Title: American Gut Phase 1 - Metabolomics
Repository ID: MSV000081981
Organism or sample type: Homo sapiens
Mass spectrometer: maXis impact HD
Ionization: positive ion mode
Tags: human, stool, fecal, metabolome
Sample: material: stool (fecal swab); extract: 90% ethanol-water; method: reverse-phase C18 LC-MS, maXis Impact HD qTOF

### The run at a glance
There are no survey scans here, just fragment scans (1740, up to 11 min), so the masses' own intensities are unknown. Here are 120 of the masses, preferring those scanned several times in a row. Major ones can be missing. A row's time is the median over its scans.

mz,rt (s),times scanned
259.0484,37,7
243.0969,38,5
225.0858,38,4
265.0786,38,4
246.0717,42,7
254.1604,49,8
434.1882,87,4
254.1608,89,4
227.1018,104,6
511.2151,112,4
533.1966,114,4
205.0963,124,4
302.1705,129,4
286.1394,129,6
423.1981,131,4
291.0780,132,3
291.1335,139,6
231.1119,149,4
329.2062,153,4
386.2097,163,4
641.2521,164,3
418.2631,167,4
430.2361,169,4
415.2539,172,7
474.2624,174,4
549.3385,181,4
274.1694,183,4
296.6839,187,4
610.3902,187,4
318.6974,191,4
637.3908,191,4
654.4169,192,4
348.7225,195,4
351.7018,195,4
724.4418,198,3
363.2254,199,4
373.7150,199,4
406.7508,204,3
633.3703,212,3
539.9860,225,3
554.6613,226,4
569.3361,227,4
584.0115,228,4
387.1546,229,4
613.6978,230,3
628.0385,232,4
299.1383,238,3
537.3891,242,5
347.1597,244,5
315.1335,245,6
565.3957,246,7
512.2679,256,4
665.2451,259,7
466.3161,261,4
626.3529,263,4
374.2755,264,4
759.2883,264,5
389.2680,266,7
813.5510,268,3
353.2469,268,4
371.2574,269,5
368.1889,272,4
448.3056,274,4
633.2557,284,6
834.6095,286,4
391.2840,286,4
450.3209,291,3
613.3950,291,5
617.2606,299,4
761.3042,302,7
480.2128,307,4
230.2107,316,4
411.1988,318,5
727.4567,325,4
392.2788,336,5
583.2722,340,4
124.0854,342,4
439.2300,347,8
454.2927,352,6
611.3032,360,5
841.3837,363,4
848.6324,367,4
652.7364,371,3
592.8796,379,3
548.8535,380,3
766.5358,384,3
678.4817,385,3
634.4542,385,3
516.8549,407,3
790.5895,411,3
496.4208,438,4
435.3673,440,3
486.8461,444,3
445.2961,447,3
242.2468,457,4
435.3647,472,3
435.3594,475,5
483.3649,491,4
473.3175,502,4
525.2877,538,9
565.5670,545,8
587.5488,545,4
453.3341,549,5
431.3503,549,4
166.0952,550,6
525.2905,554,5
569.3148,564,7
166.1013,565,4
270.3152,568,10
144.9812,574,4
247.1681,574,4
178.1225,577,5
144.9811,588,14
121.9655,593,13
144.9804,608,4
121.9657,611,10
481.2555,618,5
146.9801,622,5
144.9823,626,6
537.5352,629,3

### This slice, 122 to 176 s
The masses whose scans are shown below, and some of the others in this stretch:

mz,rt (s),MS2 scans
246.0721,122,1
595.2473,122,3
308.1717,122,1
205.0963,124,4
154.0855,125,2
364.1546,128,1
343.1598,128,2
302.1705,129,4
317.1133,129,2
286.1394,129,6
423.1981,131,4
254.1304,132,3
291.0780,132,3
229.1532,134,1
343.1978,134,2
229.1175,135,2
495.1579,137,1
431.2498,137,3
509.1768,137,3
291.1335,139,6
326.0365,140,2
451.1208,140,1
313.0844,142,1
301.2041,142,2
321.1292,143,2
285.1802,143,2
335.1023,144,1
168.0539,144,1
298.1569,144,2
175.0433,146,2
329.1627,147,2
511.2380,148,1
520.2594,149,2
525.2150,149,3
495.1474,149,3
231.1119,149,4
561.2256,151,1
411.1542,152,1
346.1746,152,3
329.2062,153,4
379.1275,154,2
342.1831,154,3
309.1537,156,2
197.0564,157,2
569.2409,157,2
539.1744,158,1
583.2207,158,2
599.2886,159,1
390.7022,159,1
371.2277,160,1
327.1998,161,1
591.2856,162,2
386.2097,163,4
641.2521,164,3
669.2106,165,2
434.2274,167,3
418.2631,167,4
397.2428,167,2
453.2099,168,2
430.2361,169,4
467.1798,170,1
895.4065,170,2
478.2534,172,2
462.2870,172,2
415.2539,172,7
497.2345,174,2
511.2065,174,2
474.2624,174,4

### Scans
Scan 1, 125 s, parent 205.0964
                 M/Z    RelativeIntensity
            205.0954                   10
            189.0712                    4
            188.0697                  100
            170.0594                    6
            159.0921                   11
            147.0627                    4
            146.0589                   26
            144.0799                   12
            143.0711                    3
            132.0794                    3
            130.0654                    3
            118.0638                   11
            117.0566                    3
[M+H]+, C11H12N2O2, [nH]1cc(CC(N)C(=O)O)c2ccccc12, Tryptophan [level 2] Could also be O=C(O)CNCc1c[nH]c2ccccc12.
Annotated peaks:
  118.0638: C8H8N+
  130.0654: C9H8N+
  132.0794: C9H10N+
  144.0799: C10H10N+
  146.0589: C9H8NO+
  170.0594: C11H8NO+
  188.0697: C11H10NO2+
  205.0954: precursor

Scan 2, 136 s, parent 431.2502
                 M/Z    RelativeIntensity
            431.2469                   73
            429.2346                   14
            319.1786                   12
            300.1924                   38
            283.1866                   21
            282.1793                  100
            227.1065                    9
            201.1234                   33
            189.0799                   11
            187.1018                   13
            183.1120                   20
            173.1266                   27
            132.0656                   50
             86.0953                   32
Likely formula C19H34N4O7 ([M+H]+, ion C19H35N4O7+). This scan alone may not settle the call. Estimated probability 0.76.
Annotated peaks:
  86.0953: C5H12N+
  132.0656: C5H10NO3+
  173.1266: C8H17N2O2+
  183.1120: C9H15N2O2+
  201.1234: C9H17N2O3+
  227.1065: C15H15O2+
  282.1793: C14H24N3O3+
  283.1866: C11H27N2O6+
  431.2469: precursor

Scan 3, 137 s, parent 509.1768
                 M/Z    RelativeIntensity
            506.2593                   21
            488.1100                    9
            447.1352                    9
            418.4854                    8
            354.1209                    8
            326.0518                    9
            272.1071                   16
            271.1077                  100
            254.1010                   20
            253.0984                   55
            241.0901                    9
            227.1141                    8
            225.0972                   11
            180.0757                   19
Not annotated.

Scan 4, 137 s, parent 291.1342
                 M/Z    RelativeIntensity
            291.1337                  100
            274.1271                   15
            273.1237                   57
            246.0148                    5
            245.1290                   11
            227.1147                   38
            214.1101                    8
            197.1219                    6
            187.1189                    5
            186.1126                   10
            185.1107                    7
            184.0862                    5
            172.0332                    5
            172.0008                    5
Tentative composition C15H19N2O4+.

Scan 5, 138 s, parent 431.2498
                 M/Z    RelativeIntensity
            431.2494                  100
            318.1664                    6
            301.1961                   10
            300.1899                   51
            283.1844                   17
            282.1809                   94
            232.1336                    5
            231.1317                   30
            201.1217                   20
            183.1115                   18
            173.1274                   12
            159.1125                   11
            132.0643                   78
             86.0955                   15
Likely formula C19H34N4O7 ([M+H]+, ion C19H35N4O7+). Estimated probability 0.81. Class: Carboxylic acids and derivatives.
Annotated peaks:
  86.0955: C5H12N+
  132.0643: C5H10NO3+
  159.1125: C7H15N2O2+
  173.1274: C8H17N2O2+
  183.1115: C9H15N2O2+
  201.1217: C9H17N2O3+
  231.1317: C10H19N2O4+
  282.1809: C14H24N3O3+
  300.1899: C14H26N3O4+

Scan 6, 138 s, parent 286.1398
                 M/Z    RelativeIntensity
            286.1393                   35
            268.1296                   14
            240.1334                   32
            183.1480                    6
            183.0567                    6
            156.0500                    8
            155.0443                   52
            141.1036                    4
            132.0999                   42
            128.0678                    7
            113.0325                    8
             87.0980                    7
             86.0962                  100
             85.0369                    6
Tentative composition C12H20N3O5+. This scan alone may not settle the call. Estimated probability 0.71.
Annotated peaks:
  86.0962: C5H12N+
  155.0443: C6H7N2O3+
  183.1480: C10H19N2O+
  240.1334: C11H18N3O3+
  286.1393: precursor

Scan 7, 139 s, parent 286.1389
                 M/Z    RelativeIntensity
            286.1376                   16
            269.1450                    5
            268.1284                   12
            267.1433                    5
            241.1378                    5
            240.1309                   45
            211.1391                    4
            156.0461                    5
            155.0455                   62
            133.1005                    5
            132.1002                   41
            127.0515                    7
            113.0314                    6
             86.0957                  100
Tentative composition C12H20N3O5+. This scan alone may not settle the call.

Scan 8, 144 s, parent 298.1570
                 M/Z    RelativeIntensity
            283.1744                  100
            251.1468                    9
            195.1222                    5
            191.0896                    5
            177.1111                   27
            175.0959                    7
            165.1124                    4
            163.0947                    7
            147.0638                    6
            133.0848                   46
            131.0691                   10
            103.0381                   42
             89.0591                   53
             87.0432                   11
Small ions: 89.0591 C4H9O2+, 87.0432 C4H7O2+.

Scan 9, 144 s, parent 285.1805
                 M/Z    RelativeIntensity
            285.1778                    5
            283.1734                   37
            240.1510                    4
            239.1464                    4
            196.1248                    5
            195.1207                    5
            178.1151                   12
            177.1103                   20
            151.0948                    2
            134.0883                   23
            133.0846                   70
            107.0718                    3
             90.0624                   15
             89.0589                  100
Tentative composition C14H25N2O4+. Another ion of the same compound would help confirm this. Estimated probability 0.83.

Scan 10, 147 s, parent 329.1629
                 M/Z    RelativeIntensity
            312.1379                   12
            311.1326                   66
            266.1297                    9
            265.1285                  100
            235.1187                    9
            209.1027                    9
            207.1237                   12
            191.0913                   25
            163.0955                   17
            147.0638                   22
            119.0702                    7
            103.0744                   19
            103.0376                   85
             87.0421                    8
Small ions: 119.0702 C5H11O3+, 103.0376 C4H7O3+.

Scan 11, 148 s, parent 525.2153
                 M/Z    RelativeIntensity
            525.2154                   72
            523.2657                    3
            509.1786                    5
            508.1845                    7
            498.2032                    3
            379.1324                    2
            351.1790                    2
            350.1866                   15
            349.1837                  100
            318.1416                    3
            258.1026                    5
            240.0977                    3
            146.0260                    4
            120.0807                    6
Likely formula C20H38O14 ([M+Na]+, ion C20H38NaO14+). This scan alone may not settle the call. Estimated probability 0.77.
Chance of each structure for C20H38O14 [M+Na]+:
  O=C(O)C1OC(OCCOCCOCCOCCOCCOCCOCCO)C(O)C(O)C1O (in silico), p=0.12
  not listed, p=0.88
Annotated peaks:
  349.1837: C16H29O8+
  509.1786: C19H34NaO14+
  525.2154: precursor

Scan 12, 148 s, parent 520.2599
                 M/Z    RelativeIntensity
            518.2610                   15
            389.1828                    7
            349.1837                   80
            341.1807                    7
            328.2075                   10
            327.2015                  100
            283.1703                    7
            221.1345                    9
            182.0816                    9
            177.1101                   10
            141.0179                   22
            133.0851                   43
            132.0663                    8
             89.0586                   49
Comes out with scan 11, and the two masses fit one molecule, C20H38O14, as [M+Na]+ there and [M+NH4]+ here. So this ion is probably C20H42NO14+.
Annotated peaks:
  89.0586: C4H9O2+
  133.0851: C6H13O3+
  141.0179: C6H5O4+
  327.2015: C14H31O8+
  341.1807: C14H29O9+

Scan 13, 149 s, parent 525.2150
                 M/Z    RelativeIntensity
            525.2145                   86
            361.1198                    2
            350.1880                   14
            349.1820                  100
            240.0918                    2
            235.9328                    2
Likely formula C20H38O14 ([M+Na]+, ion C20H38NaO14+). This scan alone may not settle the call. Estimated probability 0.78.
Chance of each structure for C20H38O14 [M+Na]+:
  O=C(O)C1OC(OCCOCCOCCOCCOCCOCCOCCO)C(O)C(O)C1O (in silico), p=0.12
  not listed, p=0.88
Annotated peaks:
  349.1820: C14H30NaO8+
  525.2145: precursor

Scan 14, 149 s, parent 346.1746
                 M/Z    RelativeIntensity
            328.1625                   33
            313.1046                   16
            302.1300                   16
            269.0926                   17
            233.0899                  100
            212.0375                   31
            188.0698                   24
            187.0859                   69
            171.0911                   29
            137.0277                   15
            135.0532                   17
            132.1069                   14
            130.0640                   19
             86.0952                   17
Neutral losses: H2O to 328.1625. Candidate ion formulas, none certain: C18H24N3O4+, score 0.59. Top candidate: [M+H]+ of C18H23N3O4. If C18H24N3O4+: fragments: 328.1625 C18H22N3O3+, 233.0899 C12H13N2O3+, 188.0698 C11H10NO2+, 187.0859 C11H11N2O+, 171.0911 C11H11N2+, 130.0640 C9H8N+, 86.0952 C5H12N+.

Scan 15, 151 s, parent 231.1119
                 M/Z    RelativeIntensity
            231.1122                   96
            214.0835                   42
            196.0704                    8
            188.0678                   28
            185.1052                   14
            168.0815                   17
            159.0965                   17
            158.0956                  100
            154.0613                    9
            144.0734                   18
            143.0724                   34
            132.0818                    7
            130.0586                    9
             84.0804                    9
The ion is C13H15N2O2+. This scan alone may not settle the call.

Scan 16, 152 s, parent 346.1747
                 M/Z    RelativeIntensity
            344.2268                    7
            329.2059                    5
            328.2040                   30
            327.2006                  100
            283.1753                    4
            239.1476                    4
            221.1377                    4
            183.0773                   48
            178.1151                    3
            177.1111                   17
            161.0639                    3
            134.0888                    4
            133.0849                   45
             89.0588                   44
Likely formula C18H23N3O4 ([M+H]+, ion C18H24N3O4+). Estimated probability 0.78. Class: Carboxylic acids and derivatives. This scan alone may not settle the call.
Annotated peaks:
  183.0773: C11H9N3+•

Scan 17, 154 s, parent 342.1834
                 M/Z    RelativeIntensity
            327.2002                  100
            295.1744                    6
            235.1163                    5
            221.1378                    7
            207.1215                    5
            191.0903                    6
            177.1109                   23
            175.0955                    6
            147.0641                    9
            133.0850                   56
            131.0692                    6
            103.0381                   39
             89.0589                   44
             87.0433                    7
Probably not a sample metabolite as such: magnesium adduct ion, MgC18H28N3S+. Estimated probability 0.64.

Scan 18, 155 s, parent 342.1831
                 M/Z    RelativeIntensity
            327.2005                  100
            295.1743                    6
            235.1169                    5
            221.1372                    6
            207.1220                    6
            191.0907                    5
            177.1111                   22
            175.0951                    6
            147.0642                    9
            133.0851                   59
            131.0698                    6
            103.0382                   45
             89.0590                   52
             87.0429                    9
Probably not a sample metabolite as such: magnesium adduct ion, MgC18H28N3S+. Estimated probability 0.64.

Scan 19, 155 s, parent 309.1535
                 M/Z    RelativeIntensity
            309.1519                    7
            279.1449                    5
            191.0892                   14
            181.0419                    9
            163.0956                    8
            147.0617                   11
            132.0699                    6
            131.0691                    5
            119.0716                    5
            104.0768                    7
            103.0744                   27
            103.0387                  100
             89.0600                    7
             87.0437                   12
Tentative composition C13H25O8+. This scan alone may not settle the call. Estimated probability 0.72.
Annotated peaks:
  87.0437: C4H7O2+
  89.0600: C4H9O2+
  103.0387: C4H7O3+
  103.0744: C5H11O2+
  131.0691: C6H11O3+
  163.0956: C7H15O4+
  309.1519: precursor

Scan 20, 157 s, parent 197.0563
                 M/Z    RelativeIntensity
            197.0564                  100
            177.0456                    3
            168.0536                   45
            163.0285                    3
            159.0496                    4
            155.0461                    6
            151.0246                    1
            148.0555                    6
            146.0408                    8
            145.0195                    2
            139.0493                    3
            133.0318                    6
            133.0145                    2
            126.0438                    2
Tentative composition C11H10NaO2+. Another ion of the same compound would help confirm this. Estimated probability 0.61.
Annotated peaks:
  155.0461: C9H8NaO+
  168.0536: C10H9NaO+•
  197.0564: precursor

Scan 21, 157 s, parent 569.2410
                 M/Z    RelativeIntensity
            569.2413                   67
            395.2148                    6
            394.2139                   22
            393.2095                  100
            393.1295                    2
Likely formula C22H42O15 ([M+Na]+, ion C22H42NaO15+). Estimated probability 0.83.
Chance of each structure for C22H42O15 [M+Na]+:
  O=C(O)C1OC(OCCOCCOCCOCCOCCOCCOCCOCCO)C(O)C(O)C1O (in silico), p=0.15
  not listed, p=0.85

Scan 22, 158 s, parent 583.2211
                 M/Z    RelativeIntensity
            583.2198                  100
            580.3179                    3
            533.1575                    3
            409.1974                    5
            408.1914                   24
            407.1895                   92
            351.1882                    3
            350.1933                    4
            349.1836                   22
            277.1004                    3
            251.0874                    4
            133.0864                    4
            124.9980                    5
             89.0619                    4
Tentative composition C22H40NaO16+. Another ion of the same compound would help confirm this. Estimated probability 0.69.
Annotated peaks:
  251.0874: C11H16NaO5+
  407.1895: C18H31O10+
  583.2198: precursor

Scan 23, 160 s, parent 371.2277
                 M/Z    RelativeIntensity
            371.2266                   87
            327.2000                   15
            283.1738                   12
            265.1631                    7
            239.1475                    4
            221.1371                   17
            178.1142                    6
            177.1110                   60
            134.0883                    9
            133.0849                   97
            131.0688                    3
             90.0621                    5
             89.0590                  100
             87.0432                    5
The ion is C16H35O9+. Estimated probability 0.99. Class: Organooxygen compounds.
Annotated peaks:
  87.0432: C4H7O2+
  89.0590: C4H9O2+
  133.0849: C6H13O3+
  177.1110: C8H17O4+
  221.1371: C10H21O5+
  239.1475: C10H23O6+
  265.1631: C12H25O6+
  283.1738: C12H27O7+
  327.2000: C14H31O8+
  371.2266: precursor

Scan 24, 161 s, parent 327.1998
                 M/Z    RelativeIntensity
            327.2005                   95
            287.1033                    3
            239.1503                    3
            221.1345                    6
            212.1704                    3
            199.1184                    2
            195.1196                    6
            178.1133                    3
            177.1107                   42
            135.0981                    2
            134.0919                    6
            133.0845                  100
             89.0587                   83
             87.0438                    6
Best structure, with high confidence: heptaethylene glycol, OCCOCCOCCOCCOCCOCCOCCO (C14H30O8, [M+H]+). Estimated probability 0.95.
Chance of each structure for C14H30O8 [M+H]+:
  heptaethylene glycol, OCCOCCOCCOCCOCCOCCOCCO, p=0.95
  not listed, p=0.05
Annotated peaks:
  87.0438: C4H7O2+
  89.0587: C4H9O2+ (piece *CCOCCO)
  133.0845: C6H13O3+ (piece *CCOCCOCCO)
  177.1107: C8H17O4+ (piece *CCOCCOCCOCCO)
  327.2005: precursor

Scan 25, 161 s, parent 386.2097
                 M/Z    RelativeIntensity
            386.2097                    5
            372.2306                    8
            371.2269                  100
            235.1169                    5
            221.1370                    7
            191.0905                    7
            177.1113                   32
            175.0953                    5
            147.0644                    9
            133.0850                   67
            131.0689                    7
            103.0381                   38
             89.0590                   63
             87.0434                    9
Probably not a sample metabolite as such: magnesium adduct ion, MgC13H34N2O9+. Estimated probability 0.74.

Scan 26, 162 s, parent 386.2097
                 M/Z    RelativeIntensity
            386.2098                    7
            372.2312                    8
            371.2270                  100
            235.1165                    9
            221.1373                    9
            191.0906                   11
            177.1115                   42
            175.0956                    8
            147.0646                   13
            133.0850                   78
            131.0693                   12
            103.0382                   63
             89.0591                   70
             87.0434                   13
Probably not a sample metabolite as such: magnesium adduct ion, MgC13H34N2O9+. Estimated probability 0.74.

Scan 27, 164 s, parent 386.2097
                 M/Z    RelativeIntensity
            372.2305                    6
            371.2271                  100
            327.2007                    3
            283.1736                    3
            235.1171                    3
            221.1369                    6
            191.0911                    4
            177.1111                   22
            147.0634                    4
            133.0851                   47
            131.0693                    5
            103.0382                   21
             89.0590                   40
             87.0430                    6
Probably not a sample metabolite as such: magnesium adduct ion, MgC13H34N2O9+. This scan alone may not settle the call. Estimated probability 0.73.

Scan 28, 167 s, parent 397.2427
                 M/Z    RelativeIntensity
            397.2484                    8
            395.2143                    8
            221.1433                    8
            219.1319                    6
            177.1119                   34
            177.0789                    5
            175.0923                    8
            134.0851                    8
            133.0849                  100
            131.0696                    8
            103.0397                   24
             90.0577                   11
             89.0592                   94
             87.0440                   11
Tentatively Nonaethylene glycol, OCCOCCOCCOCCOCCOCCOCCOCCOCCO (C18H38O10, [M+H-H2O]+). Another ion of the same compound would help confirm this. Estimated probability 0.56.
Annotated peaks:
  87.0440: C4H7O2+
  89.0592: C4H9O2+
  131.0696: C6H11O3+
  133.0849: C6H13O3+
  177.1119: C8H17O4+

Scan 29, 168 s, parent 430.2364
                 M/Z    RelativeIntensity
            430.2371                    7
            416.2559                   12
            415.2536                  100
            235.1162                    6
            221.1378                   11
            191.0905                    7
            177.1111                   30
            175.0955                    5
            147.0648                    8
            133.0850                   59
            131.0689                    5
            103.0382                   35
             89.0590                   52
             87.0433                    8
Small ions: 103.0382 C4H7O3+, 89.0590 C4H9O2+, 87.0433 C4H7O2+.

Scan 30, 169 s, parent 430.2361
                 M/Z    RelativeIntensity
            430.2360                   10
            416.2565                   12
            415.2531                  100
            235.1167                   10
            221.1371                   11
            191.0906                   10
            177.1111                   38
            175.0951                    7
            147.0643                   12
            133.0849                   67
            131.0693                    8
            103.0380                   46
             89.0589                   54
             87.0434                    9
Small ions: 103.0380 C4H7O3+, 89.0589 C4H9O2+, 87.0434 C4H7O2+.

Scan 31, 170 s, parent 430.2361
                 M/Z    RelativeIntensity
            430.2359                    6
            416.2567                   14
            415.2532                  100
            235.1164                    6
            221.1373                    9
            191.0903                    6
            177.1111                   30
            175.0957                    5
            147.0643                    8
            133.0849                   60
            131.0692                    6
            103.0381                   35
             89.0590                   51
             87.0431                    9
Small ions: 103.0381 C4H7O3+, 89.0590 C4H9O2+, 87.0431 C4H7O2+.

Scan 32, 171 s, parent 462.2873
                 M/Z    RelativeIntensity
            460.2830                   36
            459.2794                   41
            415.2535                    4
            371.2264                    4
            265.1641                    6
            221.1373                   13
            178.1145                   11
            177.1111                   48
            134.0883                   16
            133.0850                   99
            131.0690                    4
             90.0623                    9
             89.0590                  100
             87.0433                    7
Likely formula C19H40O11 ([M+NH4]+, ion C19H44NO11+). This scan alone may not settle the call. Estimated probability 0.77.
Chance of each structure for C19H40O11 [M+NH4]+:
  OCCOCCOCCOCCOCCOCCOCCOCCOCCOCO, p=0.20
  COC(O)COCCOCCOCCOCCOCCOCCOCCOCCO, p=0.03
  not listed, p=0.77
Annotated peaks:
  87.0433: C4H7O2+
  89.0590: C4H9O2+
  133.0850: C6H13O3+
  177.1111: C8H17O4+
  221.1373: C10H21O5+
  415.2535: C18H39O10+

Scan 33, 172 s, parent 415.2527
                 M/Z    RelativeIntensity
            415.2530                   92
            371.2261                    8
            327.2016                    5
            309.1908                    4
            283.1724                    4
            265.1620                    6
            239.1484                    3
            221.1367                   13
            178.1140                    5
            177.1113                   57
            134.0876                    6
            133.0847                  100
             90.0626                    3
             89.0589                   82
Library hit: Nonaethylene glycol; C18H38O10; [M+H]+; OCCOCCOCCOCCOCCOCCOCCOCCOCCO.
Annotated peaks:
  89.0589: C4H9O2+ (piece *CCOCCO)
  133.0847: C6H13O3+ (piece *CCOCCOCCO)
  177.1113: C8H17O4+ (piece *CCOCCOCCOCCO)
  221.1367: C10H21O5+ (piece *CCOCCOCCOCCOCCO)
  239.1484: C10H23O6+ (piece *OCCOCCOCCOCCOCCO)
  265.1620: C12H25O6+ (piece *CCOCCOCCOCCOCCOCCO)
  283.1724: C12H27O7+ (piece *OCCOCCOCCOCCOCCOCCO)
  309.1908: C14H29O7+ (piece *CCOCCOCCOCCOCCOCCOCCO)
  327.2016: C14H31O8+ (piece *OCCOCCOCCOCCOCCOCCOCCO)
  371.2261: C16H35O9+
  415.2530: precursor

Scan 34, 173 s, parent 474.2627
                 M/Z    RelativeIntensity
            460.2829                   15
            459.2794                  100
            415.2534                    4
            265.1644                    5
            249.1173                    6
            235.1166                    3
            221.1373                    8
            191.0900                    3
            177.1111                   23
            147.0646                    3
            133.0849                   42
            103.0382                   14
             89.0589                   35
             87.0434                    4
Small ions: 103.0382 C4H7O3+, 89.0589 C4H9O2+.

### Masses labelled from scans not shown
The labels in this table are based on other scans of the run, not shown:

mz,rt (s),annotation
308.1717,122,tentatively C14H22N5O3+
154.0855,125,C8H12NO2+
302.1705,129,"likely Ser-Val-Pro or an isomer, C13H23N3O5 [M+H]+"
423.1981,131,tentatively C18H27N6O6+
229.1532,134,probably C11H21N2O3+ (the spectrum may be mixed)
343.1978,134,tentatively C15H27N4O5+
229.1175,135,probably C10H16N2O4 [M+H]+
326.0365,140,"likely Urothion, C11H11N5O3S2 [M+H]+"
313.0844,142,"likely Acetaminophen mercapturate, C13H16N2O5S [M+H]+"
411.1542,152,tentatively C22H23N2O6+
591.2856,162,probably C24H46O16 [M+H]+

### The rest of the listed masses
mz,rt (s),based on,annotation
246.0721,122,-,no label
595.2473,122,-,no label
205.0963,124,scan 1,"putatively Tryptophan or an isomer, C11H12N2O2 [M+H]+"
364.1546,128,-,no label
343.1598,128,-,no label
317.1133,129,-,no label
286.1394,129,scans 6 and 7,tentatively C12H20N3O5+
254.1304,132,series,"probably an ethoxylated polymer, in a series with steps of C2H4O"
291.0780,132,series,"probably an ethoxylated polymer, in a series with steps of C2H4O"
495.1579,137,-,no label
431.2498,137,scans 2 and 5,probably C19H34N4O7 [M+H]+
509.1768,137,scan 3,no label
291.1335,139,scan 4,tentatively C15H19N2O4+
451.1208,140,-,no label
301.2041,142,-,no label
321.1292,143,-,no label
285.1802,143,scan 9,tentatively C14H25N2O4+
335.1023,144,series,"probably an ethoxylated polymer, in a series with steps of C2H4O"
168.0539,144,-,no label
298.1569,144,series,"probably an ethoxylated polymer, in a series with steps of C2H4O"
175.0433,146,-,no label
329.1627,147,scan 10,no label
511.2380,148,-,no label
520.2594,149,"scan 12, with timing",probably [M+NH4]+ of the molecule that gives 525.2150 (C20H38O14)
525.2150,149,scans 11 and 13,probably C20H38O14 [M+Na]+
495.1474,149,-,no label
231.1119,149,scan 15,probably C13H15N2O2+
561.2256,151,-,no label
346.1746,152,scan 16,probably C18H23N3O4 [M+H]+
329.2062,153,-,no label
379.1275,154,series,"probably an ethoxylated polymer, in a series with steps of C2H4O"
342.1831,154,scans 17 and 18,"probably a magnesium adduct ion, in a PEG-type series, so probably a contaminant"
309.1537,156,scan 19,tentatively C13H25O8+
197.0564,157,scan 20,tentatively C11H10NaO2+
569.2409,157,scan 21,probably C22H42O15 [M+Na]+
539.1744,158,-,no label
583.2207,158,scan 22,tentatively C22H40NaO16+
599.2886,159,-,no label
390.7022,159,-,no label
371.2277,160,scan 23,"C16H35O9+, in a PEG-type series, so probably a contaminant"
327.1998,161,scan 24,"heptaethylene glycol, C14H30O8 [M+H]+, usually a lab contaminant"
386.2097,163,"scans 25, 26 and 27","probably a magnesium adduct ion, in a PEG-type series, so probably a contaminant"
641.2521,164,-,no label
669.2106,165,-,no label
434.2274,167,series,"probably an ethoxylated polymer, in a series with steps of C2H4O"
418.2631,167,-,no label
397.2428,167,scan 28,"tentatively Nonaethylene glycol, C18H38O10 [M+H-H2O]+, usually a lab contaminant"
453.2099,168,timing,"probably [M+K]+ of the molecule that gives 415.2539 (putatively Nonaethylene glycol), usually a lab contaminant"
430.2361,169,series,"probably an ethoxylated polymer, in a series with steps of C2H4O"
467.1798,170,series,"probably an ethoxylated polymer, in a series with steps of C2H4O"
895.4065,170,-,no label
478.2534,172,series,"probably an ethoxylated polymer, in a series with steps of C2H4O"
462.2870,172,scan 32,probably C19H40O11 [M+NH4]+
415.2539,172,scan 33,"putatively Nonaethylene glycol, C18H38O10 [M+H]+, usually a lab contaminant"
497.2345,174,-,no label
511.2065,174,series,"probably an ethoxylated polymer, in a series with steps of C2H4O"
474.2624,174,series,"probably an ethoxylated polymer, in a series with steps of C2H4O"

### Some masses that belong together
- At 149 s, 2 masses probably come from one molecule, C20H38O14: 525.2150 [M+Na]+ and 520.2594 [M+NH4]+.
- At 172 s, 2 masses probably come from one molecule, putatively Nonaethylene glycol (C18H38O10), usually a lab contaminant: 415.2539 [M+H]+ and 453.2099 [M+K]+.